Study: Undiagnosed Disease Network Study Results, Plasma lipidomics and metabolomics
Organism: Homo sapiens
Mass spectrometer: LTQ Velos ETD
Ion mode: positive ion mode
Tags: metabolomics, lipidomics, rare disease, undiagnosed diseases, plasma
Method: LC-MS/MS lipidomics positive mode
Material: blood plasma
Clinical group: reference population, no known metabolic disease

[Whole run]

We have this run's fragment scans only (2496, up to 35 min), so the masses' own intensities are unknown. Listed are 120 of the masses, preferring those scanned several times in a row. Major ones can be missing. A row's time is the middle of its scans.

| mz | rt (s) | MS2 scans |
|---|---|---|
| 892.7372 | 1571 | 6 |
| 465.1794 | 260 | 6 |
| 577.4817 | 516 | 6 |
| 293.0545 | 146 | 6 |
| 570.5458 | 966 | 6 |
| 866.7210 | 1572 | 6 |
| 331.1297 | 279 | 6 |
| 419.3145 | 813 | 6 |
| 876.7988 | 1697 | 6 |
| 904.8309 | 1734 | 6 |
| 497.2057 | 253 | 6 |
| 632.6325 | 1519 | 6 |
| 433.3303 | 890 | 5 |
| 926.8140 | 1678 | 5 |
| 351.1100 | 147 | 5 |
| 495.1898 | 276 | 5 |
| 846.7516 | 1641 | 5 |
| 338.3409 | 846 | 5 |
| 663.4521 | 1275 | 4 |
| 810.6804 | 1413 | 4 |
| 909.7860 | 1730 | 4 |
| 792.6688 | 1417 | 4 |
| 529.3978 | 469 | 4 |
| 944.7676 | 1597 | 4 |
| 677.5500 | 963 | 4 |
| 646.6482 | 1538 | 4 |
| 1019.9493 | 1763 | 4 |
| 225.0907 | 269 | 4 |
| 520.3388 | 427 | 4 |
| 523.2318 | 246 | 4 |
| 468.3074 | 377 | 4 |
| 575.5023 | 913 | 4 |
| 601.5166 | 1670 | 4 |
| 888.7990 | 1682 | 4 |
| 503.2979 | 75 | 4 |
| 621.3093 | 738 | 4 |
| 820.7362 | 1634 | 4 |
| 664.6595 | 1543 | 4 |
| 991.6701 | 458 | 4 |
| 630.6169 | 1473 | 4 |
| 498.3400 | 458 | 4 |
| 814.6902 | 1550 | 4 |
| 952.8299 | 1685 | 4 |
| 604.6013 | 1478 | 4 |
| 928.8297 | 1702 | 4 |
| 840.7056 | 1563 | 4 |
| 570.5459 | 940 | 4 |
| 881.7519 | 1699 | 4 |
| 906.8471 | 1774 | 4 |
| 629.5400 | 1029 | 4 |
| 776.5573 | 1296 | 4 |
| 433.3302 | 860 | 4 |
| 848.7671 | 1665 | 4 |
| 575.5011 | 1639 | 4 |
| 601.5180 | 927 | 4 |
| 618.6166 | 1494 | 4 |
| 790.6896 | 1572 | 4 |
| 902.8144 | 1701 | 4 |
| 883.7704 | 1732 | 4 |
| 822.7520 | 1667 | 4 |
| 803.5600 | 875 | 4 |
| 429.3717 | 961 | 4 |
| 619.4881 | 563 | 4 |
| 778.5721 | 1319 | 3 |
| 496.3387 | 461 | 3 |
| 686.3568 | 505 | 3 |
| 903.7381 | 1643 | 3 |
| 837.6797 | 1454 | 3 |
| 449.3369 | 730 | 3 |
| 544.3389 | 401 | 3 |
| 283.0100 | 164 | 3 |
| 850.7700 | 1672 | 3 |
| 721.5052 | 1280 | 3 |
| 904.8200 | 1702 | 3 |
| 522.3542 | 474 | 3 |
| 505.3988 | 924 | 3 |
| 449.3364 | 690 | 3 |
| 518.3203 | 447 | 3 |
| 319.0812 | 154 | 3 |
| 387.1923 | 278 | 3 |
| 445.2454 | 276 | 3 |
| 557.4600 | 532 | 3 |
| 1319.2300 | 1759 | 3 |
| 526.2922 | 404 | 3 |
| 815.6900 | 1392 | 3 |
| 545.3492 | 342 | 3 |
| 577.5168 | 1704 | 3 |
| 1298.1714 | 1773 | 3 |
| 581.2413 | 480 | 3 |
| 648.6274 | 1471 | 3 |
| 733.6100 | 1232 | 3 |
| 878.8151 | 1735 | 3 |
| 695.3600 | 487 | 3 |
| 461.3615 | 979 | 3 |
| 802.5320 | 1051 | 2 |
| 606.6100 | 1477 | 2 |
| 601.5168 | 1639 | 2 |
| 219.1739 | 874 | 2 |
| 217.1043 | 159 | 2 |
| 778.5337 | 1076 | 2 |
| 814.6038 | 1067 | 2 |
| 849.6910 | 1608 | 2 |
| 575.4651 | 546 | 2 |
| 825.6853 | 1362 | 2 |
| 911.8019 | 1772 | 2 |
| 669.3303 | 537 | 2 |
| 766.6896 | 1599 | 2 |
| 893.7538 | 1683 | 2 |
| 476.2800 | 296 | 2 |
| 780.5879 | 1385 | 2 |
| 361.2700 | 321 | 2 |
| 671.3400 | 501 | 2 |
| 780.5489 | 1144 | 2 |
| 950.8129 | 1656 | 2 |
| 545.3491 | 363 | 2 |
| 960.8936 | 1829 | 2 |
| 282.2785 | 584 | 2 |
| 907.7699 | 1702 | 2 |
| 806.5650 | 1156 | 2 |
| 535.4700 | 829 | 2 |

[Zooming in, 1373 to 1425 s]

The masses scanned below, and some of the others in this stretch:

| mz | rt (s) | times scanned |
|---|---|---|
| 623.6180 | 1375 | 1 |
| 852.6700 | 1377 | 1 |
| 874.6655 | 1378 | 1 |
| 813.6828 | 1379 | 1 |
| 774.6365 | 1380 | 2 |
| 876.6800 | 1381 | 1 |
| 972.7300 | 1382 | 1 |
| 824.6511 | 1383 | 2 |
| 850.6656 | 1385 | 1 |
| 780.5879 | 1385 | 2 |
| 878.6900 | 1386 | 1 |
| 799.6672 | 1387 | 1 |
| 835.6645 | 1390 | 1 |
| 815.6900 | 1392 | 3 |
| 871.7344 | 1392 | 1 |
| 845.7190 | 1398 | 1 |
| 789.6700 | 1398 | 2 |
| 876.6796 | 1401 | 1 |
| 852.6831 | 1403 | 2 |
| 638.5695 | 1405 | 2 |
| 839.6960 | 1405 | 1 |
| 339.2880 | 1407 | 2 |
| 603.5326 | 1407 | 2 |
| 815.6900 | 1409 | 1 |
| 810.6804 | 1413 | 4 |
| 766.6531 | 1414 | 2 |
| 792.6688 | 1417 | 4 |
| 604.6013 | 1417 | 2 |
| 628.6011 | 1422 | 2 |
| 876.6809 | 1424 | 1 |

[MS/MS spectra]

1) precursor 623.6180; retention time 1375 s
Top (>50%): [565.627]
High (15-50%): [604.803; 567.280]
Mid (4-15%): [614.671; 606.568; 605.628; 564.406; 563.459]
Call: Likely inorganic or metal-containing ion. A better scan would help confirm this.

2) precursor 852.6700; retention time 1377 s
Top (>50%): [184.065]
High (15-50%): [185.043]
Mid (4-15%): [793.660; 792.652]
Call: A weak lead: PC 42:3, C50H94NO8P, [M+H-H2O]+. What was isolated is the M+2 isotope of that ion.

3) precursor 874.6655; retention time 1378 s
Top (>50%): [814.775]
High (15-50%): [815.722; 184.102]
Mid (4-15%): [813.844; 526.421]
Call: Ion formula probably C52H93NO7P+. A better scan would help confirm this. Much of the strong signal is not assigned to this ion.

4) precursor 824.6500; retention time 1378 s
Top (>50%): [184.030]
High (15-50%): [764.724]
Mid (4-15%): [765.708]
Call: Ion C48H91NO7P+, likely [M+H]+ of C48H90NO7P; structure open. A better scan would help confirm this.

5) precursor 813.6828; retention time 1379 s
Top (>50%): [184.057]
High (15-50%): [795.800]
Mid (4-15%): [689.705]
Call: Ion formula probably C47H94N2O6P+. A better scan would help confirm this. Much of the strong signal is not assigned to this ion.

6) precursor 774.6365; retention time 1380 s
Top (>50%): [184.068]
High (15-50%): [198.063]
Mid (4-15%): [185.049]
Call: Ion formula probably C44H89NO7P+. Much of the strong signal is not assigned to this ion.

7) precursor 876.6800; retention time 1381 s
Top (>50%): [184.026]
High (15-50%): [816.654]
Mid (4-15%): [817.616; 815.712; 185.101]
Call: Ion formula probably C52H95NO7P+. A better scan would help confirm this.

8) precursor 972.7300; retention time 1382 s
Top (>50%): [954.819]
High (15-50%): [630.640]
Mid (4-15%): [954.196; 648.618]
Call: Ion formula probably C54H102NO13+. A better scan would help confirm this. Much of the strong signal is not assigned to this ion.

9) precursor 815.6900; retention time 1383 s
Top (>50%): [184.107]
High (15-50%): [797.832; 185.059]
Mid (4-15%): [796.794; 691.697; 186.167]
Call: Ion formula probably C47H94N2O6P+. What was isolated is the M+2 isotope of that ion.

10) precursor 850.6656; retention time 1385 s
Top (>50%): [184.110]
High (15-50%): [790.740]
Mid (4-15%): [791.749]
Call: Ion formula probably C50H93NO7P+. Likely class: Glycerophospholipids.
Assigned peaks:
184.110: C6H19NO3P+

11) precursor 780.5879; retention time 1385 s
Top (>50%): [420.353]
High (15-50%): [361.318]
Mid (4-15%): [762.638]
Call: Ion formula probably C45H83NO7P+. A better scan would help confirm this.

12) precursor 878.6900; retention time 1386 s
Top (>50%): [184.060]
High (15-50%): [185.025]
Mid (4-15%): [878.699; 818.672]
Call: Ion formula probably C52H95NO7P+. What was isolated is the M+2 isotope of that ion.

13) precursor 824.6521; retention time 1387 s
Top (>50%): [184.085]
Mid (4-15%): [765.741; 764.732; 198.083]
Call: Ion formula probably C48H91NO7P+. A better scan would help confirm this.

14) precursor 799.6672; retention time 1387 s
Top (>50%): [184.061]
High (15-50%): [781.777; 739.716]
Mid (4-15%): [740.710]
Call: Likely the lipid SM 41:2;O2 (C46H91N2O6P, [M+H]+). A better scan would help confirm this.

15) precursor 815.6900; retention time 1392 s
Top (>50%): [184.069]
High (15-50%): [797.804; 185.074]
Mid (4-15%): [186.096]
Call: Ion formula probably C47H94N2O6P+. What was isolated is the M+2 isotope of that ion.

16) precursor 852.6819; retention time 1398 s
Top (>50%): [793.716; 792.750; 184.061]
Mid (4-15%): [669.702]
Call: Ion formula probably C50H95NO7P+. A better scan would help confirm this.

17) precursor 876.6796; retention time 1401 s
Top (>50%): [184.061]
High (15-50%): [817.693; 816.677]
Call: Ion formula probably C52H95NO7P+. A better scan would help confirm this.

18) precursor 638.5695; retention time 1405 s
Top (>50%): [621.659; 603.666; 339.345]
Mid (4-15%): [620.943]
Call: Likely inorganic or metal-containing ion.

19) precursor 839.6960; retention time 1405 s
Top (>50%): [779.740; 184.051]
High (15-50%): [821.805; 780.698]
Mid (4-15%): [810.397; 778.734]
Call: Ion C49H96N2O6P+, likely [M+H]+ of C49H95N2O6P; structure open. Likely class: Sphingolipids. A better scan would help confirm this.
Assigned peaks:
780.698: C48H95NO4P+

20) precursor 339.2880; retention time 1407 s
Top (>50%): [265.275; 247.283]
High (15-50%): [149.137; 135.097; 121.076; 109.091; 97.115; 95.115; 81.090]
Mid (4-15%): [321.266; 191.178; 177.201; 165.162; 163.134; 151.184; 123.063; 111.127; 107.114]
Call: Ion formula probably C21H39O3+. A better scan would help confirm this.

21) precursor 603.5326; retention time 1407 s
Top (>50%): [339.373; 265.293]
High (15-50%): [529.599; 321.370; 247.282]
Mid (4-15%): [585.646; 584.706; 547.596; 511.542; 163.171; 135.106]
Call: Composition C39H71O4+; not identified further. A better scan would help confirm this.

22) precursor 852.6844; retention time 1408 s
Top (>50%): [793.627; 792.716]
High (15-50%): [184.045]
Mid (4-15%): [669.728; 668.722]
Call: Ion formula probably C50H95NO7P+. A better scan would help confirm this.

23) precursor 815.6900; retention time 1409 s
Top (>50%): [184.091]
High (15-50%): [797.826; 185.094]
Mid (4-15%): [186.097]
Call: Ion formula probably C47H94N2O6P+. What was isolated is the M+2 isotope of that ion.

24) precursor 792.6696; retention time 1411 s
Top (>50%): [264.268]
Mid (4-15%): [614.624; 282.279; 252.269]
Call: Likely the lipid HexCer 42:2;O2 (C48H91NO8, [M+H-H2O]+).
Assigned peaks:
614.624: C42H80NO+
282.279: C18H36NO+
264.268: C18H34N+
252.269: C17H34N+

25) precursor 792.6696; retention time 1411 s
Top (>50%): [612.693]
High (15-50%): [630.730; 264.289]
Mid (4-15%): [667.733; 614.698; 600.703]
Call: Ion formula probably C48H90NO7+. A better scan would help confirm this. Much of the strong signal is not assigned to this ion.

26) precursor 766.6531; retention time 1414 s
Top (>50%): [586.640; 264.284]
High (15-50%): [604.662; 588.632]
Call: Ion C46H88NO7+, likely [M+H-H2O]+ of C46H89NO8; structure open. A better scan would help confirm this.

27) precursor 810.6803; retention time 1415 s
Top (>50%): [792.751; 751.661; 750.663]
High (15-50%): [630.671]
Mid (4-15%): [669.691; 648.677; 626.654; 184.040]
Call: Ion formula probably C48H92NO8+. A better scan would help confirm this.

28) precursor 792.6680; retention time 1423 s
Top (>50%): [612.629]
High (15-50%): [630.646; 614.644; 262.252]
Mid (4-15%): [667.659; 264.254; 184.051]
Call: A weak lead: HexCer 42:2;O2, C48H91NO8, [M+H-H2O]+.
Assigned peaks:
667.659: C43H87O4+
612.629: C39H82NO3+
262.252: C18H32N+

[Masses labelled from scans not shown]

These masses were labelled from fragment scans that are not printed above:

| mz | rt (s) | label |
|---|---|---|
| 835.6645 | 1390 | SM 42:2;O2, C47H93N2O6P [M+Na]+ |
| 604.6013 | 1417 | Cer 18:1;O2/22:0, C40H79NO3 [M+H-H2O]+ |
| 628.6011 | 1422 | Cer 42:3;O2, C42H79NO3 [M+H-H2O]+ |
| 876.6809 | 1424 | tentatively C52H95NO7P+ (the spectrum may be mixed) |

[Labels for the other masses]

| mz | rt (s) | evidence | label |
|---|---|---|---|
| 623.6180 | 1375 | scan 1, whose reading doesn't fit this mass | unlabelled |
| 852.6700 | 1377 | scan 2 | perhaps an isotope peak of C50H93NO7P+ |
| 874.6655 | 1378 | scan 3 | tentatively C52H93NO7P+ (the spectrum may be mixed) |
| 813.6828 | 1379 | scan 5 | tentatively C47H94N2O6P+ (the spectrum may be mixed) |
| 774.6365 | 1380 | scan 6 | tentatively C44H89NO7P+ (the spectrum may be mixed) |
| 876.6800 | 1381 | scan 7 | tentatively C52H95NO7P+ |
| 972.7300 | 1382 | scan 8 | tentatively C54H102NO13+ (the spectrum may be mixed) |
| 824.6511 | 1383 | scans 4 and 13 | probably C48H90NO7P [M+H]+ |
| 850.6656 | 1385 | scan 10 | tentatively C50H93NO7P+ |
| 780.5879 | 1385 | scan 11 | tentatively C45H83NO7P+ |
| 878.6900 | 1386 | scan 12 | perhaps an isotope peak of C52H95NO7P+ |
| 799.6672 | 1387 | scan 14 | likely SM 41:2;O2, C46H91N2O6P [M+H]+ |
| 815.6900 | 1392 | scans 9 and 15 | perhaps an isotope peak of C47H94N2O6P+ |
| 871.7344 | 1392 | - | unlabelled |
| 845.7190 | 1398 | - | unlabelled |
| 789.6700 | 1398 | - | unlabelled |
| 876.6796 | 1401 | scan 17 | tentatively C52H95NO7P+ |
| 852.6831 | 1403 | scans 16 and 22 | tentatively C50H95NO7P+ |
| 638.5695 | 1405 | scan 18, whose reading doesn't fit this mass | unlabelled |
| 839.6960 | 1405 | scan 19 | probably C49H95N2O6P [M+H]+ |
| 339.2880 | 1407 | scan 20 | tentatively C21H39O3+ |
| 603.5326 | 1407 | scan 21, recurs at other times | probably C39H71O4+ (perhaps background, or a peak's tail) |
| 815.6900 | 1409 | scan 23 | perhaps an isotope peak of C47H94N2O6P+ |
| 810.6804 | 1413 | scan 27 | tentatively C48H92NO8+ |
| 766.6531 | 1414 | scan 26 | probably C46H89NO8 [M+H-H2O]+ |
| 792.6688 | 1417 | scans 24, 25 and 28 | likely HexCer 42:2;O2, C48H91NO8 [M+H-H2O]+ |